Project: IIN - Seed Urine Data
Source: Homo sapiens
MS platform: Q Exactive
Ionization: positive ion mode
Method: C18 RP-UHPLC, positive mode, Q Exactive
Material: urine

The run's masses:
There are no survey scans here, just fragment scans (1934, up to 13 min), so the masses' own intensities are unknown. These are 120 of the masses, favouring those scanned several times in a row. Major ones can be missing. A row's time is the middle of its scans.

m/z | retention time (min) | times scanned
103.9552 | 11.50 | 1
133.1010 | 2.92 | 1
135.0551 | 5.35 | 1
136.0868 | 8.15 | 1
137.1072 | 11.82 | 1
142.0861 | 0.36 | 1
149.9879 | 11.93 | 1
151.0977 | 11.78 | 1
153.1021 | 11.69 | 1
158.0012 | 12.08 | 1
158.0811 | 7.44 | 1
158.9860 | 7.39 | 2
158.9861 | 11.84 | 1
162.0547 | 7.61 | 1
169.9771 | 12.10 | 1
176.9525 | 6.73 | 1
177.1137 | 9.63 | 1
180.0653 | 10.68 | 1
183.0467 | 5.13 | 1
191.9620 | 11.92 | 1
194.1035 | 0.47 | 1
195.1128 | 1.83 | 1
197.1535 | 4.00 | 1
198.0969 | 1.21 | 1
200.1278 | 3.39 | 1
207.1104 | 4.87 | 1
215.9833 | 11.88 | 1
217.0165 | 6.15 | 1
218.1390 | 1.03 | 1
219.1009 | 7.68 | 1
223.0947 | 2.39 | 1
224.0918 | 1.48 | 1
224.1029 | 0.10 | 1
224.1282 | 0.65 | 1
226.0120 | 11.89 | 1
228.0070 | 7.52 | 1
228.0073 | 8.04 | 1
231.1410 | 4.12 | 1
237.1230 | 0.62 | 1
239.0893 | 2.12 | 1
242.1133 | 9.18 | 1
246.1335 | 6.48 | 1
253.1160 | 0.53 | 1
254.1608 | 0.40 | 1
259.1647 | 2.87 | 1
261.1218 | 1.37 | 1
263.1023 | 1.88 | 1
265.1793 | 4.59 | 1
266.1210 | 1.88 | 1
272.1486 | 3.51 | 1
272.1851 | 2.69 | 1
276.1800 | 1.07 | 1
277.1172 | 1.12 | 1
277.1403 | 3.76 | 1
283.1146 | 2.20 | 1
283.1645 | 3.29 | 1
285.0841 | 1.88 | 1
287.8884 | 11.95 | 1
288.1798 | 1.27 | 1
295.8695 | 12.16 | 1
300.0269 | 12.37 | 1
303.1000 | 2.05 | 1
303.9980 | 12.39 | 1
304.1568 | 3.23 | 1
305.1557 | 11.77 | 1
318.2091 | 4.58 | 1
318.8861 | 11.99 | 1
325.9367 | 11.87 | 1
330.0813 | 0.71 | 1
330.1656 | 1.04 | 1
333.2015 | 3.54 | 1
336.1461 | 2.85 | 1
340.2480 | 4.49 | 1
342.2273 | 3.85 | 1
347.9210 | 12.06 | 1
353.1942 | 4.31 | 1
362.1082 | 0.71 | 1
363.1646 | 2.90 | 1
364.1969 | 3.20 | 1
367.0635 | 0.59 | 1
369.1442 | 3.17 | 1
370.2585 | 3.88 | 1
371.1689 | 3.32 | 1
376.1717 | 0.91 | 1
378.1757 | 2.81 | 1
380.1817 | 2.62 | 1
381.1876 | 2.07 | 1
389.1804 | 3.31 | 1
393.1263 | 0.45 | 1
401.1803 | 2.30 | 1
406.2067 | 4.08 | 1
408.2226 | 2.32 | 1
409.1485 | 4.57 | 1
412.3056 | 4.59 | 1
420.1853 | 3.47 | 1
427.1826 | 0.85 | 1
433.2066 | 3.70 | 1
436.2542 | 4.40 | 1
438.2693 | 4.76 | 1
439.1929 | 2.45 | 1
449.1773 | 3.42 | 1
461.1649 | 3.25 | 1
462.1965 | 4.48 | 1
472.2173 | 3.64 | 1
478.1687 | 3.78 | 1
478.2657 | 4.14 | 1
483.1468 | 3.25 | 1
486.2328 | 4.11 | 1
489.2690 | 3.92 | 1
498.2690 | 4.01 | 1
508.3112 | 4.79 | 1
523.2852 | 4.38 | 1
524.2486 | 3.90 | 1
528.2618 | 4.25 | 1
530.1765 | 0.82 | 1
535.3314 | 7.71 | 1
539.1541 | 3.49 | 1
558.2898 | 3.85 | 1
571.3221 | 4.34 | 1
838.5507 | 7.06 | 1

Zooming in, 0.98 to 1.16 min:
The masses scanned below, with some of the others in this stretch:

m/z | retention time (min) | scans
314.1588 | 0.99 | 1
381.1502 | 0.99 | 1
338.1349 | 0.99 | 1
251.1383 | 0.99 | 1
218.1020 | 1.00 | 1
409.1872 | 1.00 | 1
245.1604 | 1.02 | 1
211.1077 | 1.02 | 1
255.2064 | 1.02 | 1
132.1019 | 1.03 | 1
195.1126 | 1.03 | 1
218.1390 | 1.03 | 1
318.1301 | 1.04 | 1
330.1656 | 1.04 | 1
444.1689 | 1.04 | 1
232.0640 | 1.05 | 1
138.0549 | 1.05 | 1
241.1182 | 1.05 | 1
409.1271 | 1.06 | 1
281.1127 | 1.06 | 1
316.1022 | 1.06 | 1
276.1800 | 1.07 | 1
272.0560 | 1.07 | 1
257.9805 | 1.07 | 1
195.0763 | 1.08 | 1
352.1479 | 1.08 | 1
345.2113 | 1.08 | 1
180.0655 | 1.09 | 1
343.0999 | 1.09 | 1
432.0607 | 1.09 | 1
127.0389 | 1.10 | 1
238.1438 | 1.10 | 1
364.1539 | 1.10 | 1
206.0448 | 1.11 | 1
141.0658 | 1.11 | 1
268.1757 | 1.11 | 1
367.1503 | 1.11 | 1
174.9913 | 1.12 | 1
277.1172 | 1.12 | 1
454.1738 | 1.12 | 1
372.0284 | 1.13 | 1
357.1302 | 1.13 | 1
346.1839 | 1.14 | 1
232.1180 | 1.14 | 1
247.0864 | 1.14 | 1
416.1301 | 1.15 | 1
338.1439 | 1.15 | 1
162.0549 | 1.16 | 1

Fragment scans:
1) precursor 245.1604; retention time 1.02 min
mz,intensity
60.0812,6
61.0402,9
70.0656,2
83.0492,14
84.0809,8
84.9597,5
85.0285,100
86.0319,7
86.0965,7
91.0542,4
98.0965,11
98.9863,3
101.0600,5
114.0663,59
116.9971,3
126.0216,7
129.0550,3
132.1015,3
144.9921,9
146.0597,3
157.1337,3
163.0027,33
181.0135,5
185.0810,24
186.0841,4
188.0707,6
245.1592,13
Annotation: Small ions: 114.0663 C4H8N3O+, 98.0965 C6H12N+, 86.0965 C5H12N+, 84.0809 C5H10N+, 60.0812 C3H10N+.

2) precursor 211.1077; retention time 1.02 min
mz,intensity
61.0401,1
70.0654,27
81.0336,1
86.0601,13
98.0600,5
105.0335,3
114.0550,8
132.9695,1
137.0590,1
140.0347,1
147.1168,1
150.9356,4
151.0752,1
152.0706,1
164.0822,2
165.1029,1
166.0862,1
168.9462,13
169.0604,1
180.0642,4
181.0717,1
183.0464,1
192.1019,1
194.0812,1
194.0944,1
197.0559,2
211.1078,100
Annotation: Tentatively Cyclic-Pro-hyp, O=C1C2CC(O)CN2C(=O)C2CCCN12 or a related isomer (C10H14N2O3, [M+H]+). Class: Carboxylic acids and derivatives.
Peak assignments: m/z 70.0654 C4H8N+; m/z 81.0336 C5H5O+; m/z 86.0601 C4H8NO+; m/z 98.0600 C5H8NO+; m/z 105.0335 C7H5O+; m/z 114.0550 C5H8NO2+; m/z 140.0347 C6H6NO3+; m/z 152.0706 C8H10NO2+; m/z 211.1078 precursor

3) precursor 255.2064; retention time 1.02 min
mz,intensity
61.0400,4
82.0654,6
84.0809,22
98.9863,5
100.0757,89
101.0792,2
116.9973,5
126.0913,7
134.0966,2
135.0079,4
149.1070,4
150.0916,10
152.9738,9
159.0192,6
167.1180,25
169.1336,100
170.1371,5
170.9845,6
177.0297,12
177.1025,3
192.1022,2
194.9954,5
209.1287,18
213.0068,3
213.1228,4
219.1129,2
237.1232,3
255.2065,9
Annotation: Tentative composition C14H27N2O2+.
Peak assignments: m/z 82.0654 C5H8N+; m/z 84.0809 C5H10N+; m/z 100.0757 C5H10NO+; m/z 126.0913 C7H12NO+; m/z 167.1180 C9H15N2O+; m/z 169.1336 C9H17N2O+; m/z 255.2065 precursor

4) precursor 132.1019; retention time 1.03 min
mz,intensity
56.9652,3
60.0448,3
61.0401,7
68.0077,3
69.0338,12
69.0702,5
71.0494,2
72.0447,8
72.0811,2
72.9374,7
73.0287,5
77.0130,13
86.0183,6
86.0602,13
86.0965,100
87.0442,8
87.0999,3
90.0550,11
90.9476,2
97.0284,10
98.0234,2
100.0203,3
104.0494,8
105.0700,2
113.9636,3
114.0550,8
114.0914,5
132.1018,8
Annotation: C6H14NO2+; most likely C6H13NO2 as [M+H]+. No structure assigned.
Peak assignments: m/z 69.0338 C4H5O+; m/z 69.0702 C5H9+; m/z 72.0447 C3H6NO+; m/z 73.0287 C3H5O2+; m/z 86.0602 C4H8NO+; m/z 86.0965 C5H12N+; m/z 87.0442 C4H7O2+; m/z 90.0550 C3H8NO2+; m/z 114.0914 C6H12NO+; m/z 132.1018 precursor

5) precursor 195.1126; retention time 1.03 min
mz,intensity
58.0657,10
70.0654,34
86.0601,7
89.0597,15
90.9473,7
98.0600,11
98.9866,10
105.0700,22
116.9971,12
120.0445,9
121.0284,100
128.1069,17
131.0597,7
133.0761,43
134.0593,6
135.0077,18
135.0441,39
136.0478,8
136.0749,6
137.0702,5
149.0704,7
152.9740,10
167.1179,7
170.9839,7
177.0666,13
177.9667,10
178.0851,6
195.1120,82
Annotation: C10H15N2O2+; most likely C10H14N2O2 as [M+H]+. No structure assigned.
Peak assignments: m/z 58.0657 C3H8N+; m/z 70.0654 C4H8N+; m/z 86.0601 C4H8NO+; m/z 98.0600 C5H8NO+; m/z 105.0700 C8H9+; m/z 120.0445 C7H6NO+; m/z 121.0284 C7H5O2+; m/z 128.1069 C7H14NO+; m/z 131.0597 C8H7N2+; m/z 133.0761 C8H9N2+; m/z 134.0593 C8H8NO+; m/z 135.0441 C8H7O2+; m/z 136.0749 C8H10NO+; m/z 137.0702 C7H9N2O+; m/z 149.0704 C8H9N2O+; m/z 167.1179 C9H15N2O+; m/z 195.1120 precursor
Chance of each structure for C10H14N2O2 [M+H]+: 1,3-bis(isocyanatomethyl)cyclohexane, O=C=NCC1CCCC(CN=C=O)C1: 0.07; O=C1C2CCCN2C(=O)C2CCCN12: 0.06; 4-hydroxy-N-[2-(methylamino)ethyl]benzamide, CNCCNC(=O)c1ccc(O)cc1 (in silico): 0.04; other: 0.83

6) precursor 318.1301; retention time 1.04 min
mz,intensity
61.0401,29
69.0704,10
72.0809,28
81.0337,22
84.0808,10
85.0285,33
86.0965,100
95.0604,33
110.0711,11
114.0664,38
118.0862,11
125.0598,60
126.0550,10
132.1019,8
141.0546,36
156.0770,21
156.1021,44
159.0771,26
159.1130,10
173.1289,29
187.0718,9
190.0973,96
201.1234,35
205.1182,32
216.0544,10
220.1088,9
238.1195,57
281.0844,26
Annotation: Tentative composition C15H21NNaO5+. This ion alone may not settle the call.
Peak assignments: m/z 69.0704 C5H9+; m/z 72.0809 C4H10N+; m/z 81.0337 C5H5O+; m/z 84.0808 C5H10N+; m/z 85.0285 C4H5O2+; m/z 86.0965 C5H12N+; m/z 118.0862 C5H12NO2+; m/z 125.0598 C7H9O2+; m/z 126.0550 C6H8NO2+; m/z 132.1019 C6H14NO2+; m/z 141.0546 C7H9O3+; m/z 156.1021 C8H14NO2+; m/z 159.0771 C9H12NaO+; m/z 238.1195 C14H17NNaO+

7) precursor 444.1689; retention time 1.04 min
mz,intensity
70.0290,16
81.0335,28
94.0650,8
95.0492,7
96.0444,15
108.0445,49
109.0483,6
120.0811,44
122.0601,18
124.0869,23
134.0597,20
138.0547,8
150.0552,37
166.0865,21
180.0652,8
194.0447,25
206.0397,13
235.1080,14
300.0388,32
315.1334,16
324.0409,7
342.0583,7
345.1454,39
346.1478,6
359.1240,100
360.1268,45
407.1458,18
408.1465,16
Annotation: Small ions: 138.0547 C7H8NO2+, 124.0869 C6H10N3+, 122.0601 C7H8NO+, 120.0811 C8H10N+, 108.0445 C6H6NO+, 96.0444 C5H6NO+, 95.0492 C6H7O+, 94.0650 C6H8N+, 81.0335 C5H5O+, 70.0290 C3H4NO+.

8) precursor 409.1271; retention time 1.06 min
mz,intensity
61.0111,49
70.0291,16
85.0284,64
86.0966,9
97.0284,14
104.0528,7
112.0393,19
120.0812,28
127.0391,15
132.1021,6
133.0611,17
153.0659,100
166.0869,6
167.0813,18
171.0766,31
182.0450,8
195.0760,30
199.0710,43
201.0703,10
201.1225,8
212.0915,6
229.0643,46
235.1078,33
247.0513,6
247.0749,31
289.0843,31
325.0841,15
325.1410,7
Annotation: Precursor loses C6H10O5 to 247.0749, C6H12O6 to 229.0643. Formula candidates: C15H25N2O9S+, score 0.78. The first would be C15H24N2O9S as [M+H]+. Under C15H25N2O9S+: assigned product ions: 325.0841 C14H17N2O5S+, 289.0843 C11H17N2O5S+, 247.0749 C9H15N2O4S+, 235.1078 C12H15N2O3+, 229.0643 C9H13N2O3S+, 212.0915 C10H14NO4+, 201.1225 C9H17N2O3+, 199.0710 C8H11N2O4+, 195.0760 C9H11N2O3+, 182.0450 C8H8NO4+, 171.0766 C7H11N2O3+, 167.0813 C8H11N2O2+, 166.0869 C9H12NO2+, 153.0659 C7H9N2O2+, 133.0611 C4H9N2O3+, 132.1021 C6H14NO2+, 127.0391 C6H7O3+, 120.0812 C8H10N+, 112.0393 C5H6NO2+, 104.0528 C4H10NS+, 97.0284 C5H5O2+, 86.0966 C5H12N+, 85.0284 C4H5O2+, 70.0291 C3H4NO+, 61.0111 C2H5S+.

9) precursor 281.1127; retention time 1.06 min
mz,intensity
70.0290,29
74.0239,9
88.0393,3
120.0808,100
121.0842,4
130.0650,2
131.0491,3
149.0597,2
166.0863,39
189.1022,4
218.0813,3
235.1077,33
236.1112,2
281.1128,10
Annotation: Tentatively beta-aspartyl-phenylalanine, NC(CC(=O)NC(Cc1ccccc1)C(=O)O)C(=O)O (C13H16N2O5, [M+H]+).
Peak assignments: m/z 70.0290 C3H4NO+; m/z 74.0239 C2H4NO2+; m/z 120.0808 C8H10N+; m/z 166.0863 C9H12NO2+; m/z 235.1077 C12H15N2O3+; m/z 281.1128 precursor
Chance of each structure for C13H16N2O5 [M+H]+: beta-aspartyl-phenylalanine, NC(CC(=O)NC(Cc1ccccc1)C(=O)O)C(=O)O: 0.62; Asp-Phe, NC(CC(=O)O)C(=O)NC(Cc1ccccc1)C(=O)O: 0.05; other: 0.33

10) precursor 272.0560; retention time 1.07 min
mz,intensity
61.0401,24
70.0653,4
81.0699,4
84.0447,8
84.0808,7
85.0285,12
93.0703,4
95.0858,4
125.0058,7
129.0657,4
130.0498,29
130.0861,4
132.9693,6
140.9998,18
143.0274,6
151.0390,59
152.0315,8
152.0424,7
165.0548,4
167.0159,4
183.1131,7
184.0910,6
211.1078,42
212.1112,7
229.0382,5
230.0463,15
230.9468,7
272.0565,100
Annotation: C9H15NNaO5S+; most likely C9H15NO5S as [M+Na]+. No structure assigned.
Peak assignments: m/z 70.0653 C4H8N+; m/z 81.0699 C6H9+; m/z 84.0447 C4H6NO+; m/z 84.0808 C5H10N+; m/z 85.0285 C4H5O2+; m/z 93.0703 C7H9+; m/z 95.0858 C7H11+; m/z 125.0058 C6H5OS+; m/z 130.0498 C5H8NO3+; m/z 130.0861 C6H12NO2+; m/z 140.9998 C6H5O2S+; m/z 151.0390 C8H7O3+; m/z 152.0315 C5H7NNaO3+; m/z 165.0548 C9H9O3+; m/z 167.0159 C8H7O2S+; m/z 230.0463 C7H13NNaO4S+; m/z 272.0565 precursor

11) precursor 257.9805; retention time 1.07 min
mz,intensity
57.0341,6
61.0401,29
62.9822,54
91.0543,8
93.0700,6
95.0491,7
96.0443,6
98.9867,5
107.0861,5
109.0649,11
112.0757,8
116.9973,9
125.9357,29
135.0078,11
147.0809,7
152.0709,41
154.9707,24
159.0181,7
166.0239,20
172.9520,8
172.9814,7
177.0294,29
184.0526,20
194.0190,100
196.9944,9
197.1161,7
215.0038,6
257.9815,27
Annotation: Small ions: 57.0341 C3H5O+.

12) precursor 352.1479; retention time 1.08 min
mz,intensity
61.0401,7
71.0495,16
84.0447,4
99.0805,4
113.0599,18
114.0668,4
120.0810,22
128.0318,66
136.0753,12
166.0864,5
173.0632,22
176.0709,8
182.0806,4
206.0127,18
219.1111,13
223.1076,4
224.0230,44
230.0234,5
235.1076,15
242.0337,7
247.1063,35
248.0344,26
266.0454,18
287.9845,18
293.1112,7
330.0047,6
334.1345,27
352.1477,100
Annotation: C14H23N3NaO6+; most likely C14H23N3O6 as [M+Na]+. No structure assigned.
Peak assignments: m/z 71.0495 C4H7O+; m/z 84.0447 C4H6NO+; m/z 99.0805 C6H11O+; m/z 113.0599 C6H9O2+; m/z 114.0668 C4H8N3O+; m/z 120.0810 C8H10N+; m/z 128.0318 C3H7NNaO3+; m/z 136.0753 C8H10NO+; m/z 166.0864 C9H12NO2+; m/z 176.0709 C10H10NO2+; m/z 182.0806 C9H12NO3+; m/z 219.1111 C10H16N2NaO2+; m/z 223.1076 C11H15N2O3+; m/z 235.1076 C12H15N2O3+; m/z 247.1063 C11H16N2NaO3+; m/z 293.1112 C12H18N2NaO5+; m/z 352.1477 precursor

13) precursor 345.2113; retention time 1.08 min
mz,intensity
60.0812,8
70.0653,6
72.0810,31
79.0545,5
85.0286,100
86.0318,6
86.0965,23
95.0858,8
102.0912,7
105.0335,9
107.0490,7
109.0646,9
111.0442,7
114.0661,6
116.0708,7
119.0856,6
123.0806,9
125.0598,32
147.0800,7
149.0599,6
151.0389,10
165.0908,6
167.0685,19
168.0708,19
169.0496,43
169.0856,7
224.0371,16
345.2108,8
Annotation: Small ions: 125.0598 C7H9O2+, 123.0806 C8H11O+, 119.0856 C9H11+, 116.0708 C5H10NO2+, 114.0661 C4H8N3O+, 111.0442 C6H7O2+, 109.0646 C7H9O+, 107.0490 C7H7O+, 102.0912 C5H12NO+, 95.0858 C7H11+, 86.0965 C5H12N+, 85.0286 C4H5O2+, 79.0545 C6H7+, 72.0810 C4H10N+, 70.0653 C4H8N+, 60.0812 C3H10N+.

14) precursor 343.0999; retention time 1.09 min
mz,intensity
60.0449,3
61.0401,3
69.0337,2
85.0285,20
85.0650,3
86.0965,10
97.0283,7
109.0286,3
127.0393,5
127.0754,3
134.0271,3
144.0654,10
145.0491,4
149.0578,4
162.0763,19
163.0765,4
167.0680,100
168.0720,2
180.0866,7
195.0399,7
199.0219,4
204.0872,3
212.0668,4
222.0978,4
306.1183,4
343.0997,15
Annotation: Precursor loses C6H8O6 to 167.0680. Small ions: 144.0654 C6H10NO3+, 127.0393 C6H7O3+, 97.0283 C5H5O2+, 86.0965 C5H12N+, 85.0285 C4H5O2+.

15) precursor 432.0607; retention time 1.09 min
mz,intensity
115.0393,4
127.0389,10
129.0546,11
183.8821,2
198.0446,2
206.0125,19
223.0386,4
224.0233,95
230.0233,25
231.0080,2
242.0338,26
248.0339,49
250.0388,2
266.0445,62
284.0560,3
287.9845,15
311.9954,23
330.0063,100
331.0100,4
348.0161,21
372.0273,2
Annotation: Small ions: 129.0546 C6H9O3+, 127.0389 C6H7O3+.

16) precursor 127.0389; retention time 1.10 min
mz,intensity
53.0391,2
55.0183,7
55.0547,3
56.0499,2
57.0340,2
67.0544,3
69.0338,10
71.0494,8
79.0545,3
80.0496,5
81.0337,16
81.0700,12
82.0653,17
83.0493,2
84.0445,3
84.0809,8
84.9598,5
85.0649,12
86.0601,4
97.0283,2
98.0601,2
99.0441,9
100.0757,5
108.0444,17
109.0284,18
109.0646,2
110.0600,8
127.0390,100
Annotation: Precursor loses H2O to 109.0284, CO to 99.0441, CO2 to 83.0493, CH2O2 to 81.0337. Small ions: 109.0284 C6H5O2+, 99.0441 C5H7O2+, 97.0283 C5H5O2+, 83.0493 C5H7O+, 81.0337 C5H5O+, 79.0545 C6H7+, 71.0494 C4H7O+, 69.0338 C4H5O+, 67.0544 C5H7+, 57.0340 C3H5O+, 55.0547 C4H7+, 55.0183 C3H3O+, 53.0391 C4H5+.

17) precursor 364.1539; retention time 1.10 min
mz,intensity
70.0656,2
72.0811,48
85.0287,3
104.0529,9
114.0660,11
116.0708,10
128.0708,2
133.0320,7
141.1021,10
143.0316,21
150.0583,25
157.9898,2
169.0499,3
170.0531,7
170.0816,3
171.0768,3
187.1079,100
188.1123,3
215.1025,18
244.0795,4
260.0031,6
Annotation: Tentatively Asp-Val-Met, CSCCC(NC(=O)C(NC(=O)C(N)CC(=O)O)C(C)C)C(=O)O or a related isomer (C14H25N3O6S, [M+H]+). Class: Polypeptides.
Peak assignments: m/z 72.0811 C4H10N+; m/z 104.0529 C4H10NS+; m/z 114.0660 C4H8N3O+; m/z 116.0708 C5H10NO2+; m/z 133.0320 C5H9O2S+; m/z 141.1021 C7H13N2O+; m/z 143.0316 C4H5N3O3+•; m/z 150.0583 C5H12NO2S+; m/z 187.1079 C8H15N2O3+; m/z 215.1025 C9H15N2O4+

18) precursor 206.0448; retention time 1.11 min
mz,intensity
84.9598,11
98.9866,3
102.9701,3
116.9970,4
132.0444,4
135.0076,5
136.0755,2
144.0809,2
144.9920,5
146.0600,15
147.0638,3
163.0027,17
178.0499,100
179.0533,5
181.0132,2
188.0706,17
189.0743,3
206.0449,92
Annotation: Likely xanthurenic acid, O=C(O)c1cc(O)c2cccc(O)c2n1 (C10H7NO4, [M+H]+). Class: Quinolines and derivatives.
Peak assignments: m/z 178.0499 C9H8NO3+; m/z 206.0449 precursor
Chance of each structure for C10H7NO4 [M+H]+: xanthurenic acid, O=C(O)c1cc(O)c2cccc(O)c2n1: 0.73; other: 0.27

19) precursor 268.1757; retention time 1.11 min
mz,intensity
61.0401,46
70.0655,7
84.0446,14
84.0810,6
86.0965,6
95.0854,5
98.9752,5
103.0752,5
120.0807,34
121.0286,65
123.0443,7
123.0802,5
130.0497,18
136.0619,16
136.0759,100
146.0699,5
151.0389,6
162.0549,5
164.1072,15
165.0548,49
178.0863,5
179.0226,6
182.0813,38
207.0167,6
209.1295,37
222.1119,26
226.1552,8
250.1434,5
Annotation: Small ions: 136.0619 C5H6N5+, 103.0752 C5H11O2+, 86.0965 C5H12N+.

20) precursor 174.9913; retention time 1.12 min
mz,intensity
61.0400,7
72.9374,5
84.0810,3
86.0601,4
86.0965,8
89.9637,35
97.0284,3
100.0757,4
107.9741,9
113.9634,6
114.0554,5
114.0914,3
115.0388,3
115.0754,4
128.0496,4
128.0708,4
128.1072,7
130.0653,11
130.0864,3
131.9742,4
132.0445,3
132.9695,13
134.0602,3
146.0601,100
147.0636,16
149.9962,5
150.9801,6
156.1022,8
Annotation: Likely inorganic or metal-containing ion. This scan alone may not settle the call.

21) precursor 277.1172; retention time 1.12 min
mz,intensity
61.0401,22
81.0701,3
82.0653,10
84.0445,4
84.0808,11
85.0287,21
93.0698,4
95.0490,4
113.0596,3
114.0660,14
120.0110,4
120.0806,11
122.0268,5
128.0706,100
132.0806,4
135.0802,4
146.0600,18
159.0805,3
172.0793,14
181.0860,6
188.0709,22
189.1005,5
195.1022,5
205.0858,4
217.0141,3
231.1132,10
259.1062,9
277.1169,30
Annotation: Tentative composition C14H17N2O4+.
Peak assignments: m/z 82.0653 C5H8N+; m/z 84.0445 C4H6NO+; m/z 84.0808 C5H10N+; m/z 85.0287 C4H5O2+; m/z 120.0806 C8H10N+; m/z 128.0706 C6H10NO2+; m/z 132.0806 C9H10N+; m/z 146.0600 C9H8NO+; m/z 181.0860 C10H13O3+; m/z 188.0709 C11H10NO2+; m/z 195.1022 C11H15O3+; m/z 205.0858 C12H13O3+; m/z 231.1132 C13H15N2O2+; m/z 277.1169 precursor

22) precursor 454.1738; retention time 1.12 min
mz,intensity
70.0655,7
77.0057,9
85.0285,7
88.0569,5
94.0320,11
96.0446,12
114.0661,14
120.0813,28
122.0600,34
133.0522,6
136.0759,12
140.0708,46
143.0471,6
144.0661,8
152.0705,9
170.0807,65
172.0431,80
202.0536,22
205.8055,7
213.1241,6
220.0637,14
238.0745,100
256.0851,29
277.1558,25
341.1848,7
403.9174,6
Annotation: Small ions: 152.0705 C8H10NO2+, 144.0661 C6H10NO3+, 140.0708 C7H10NO2+, 136.0759 C8H10NO+, 122.0600 C7H8NO+, 120.0813 C8H10N+, 114.0661 C4H8N3O+, 96.0446 C5H6NO+, 85.0285 C4H5O2+, 70.0655 C4H8N+.

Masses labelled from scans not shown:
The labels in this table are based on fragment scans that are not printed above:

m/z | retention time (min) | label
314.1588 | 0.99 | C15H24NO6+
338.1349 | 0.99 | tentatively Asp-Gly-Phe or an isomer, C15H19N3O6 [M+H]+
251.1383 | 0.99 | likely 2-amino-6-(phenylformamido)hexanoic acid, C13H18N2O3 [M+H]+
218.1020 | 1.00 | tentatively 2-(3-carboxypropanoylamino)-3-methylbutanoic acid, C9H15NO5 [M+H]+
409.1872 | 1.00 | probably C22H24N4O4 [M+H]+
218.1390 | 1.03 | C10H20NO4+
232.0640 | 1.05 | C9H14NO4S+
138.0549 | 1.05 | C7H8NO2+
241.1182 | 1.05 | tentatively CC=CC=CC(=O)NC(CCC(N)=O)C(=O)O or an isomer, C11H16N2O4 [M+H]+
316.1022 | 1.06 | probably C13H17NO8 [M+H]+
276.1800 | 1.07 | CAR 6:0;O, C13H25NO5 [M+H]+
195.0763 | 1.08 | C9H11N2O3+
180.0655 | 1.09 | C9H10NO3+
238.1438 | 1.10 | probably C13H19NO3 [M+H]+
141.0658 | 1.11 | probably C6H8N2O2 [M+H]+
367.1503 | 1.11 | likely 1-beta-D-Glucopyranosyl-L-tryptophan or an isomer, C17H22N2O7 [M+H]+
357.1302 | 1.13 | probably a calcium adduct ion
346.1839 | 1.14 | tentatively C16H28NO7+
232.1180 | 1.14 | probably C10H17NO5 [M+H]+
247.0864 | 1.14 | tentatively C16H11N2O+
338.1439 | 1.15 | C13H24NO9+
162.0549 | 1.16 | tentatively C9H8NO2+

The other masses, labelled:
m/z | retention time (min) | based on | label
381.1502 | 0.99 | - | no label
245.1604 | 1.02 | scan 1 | no label
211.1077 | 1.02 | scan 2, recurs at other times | tentatively Cyclic-Pro-hyp or an isomer, C10H14N2O3 [M+H]+ (perhaps background, or a peak's tail)
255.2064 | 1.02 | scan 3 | tentatively C14H27N2O2+
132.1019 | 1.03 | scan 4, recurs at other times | probably C6H13NO2 [M+H]+ (perhaps background, or a peak's tail)
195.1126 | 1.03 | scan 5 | probably C10H14N2O2 [M+H]+
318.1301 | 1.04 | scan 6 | tentatively C15H21NNaO5+
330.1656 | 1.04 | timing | probably [M+H]+ of the molecule that gives 352.1479 (C14H23N3O6)
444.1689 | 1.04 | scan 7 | no label
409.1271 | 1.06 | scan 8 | no label
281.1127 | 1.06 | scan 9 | tentatively beta-aspartyl-phenylalanine, C13H16N2O5 [M+H]+
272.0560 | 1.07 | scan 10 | probably C9H15NO5S [M+Na]+
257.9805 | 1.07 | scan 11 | no label
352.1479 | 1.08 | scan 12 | probably C14H23N3O6 [M+Na]+
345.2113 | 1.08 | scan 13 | no label
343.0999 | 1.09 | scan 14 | no label
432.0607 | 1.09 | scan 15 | no label
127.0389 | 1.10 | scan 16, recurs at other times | no label (perhaps background, or a peak's tail)
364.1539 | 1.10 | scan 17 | tentatively Asp-Val-Met or an isomer, C14H25N3O6S [M+H]+
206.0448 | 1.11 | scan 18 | likely xanthurenic acid, C10H7NO4 [M+H]+
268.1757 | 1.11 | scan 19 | no label
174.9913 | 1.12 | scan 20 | probably an inorganic or metal-containing ion
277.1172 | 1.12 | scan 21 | tentatively C14H17N2O4+
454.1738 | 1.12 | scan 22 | no label
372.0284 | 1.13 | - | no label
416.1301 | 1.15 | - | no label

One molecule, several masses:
- At 1.08 min, 2 masses probably come from one molecule, C14H23N3O6: 352.1479 [M+Na]+ and 330.1656 [M+H]+.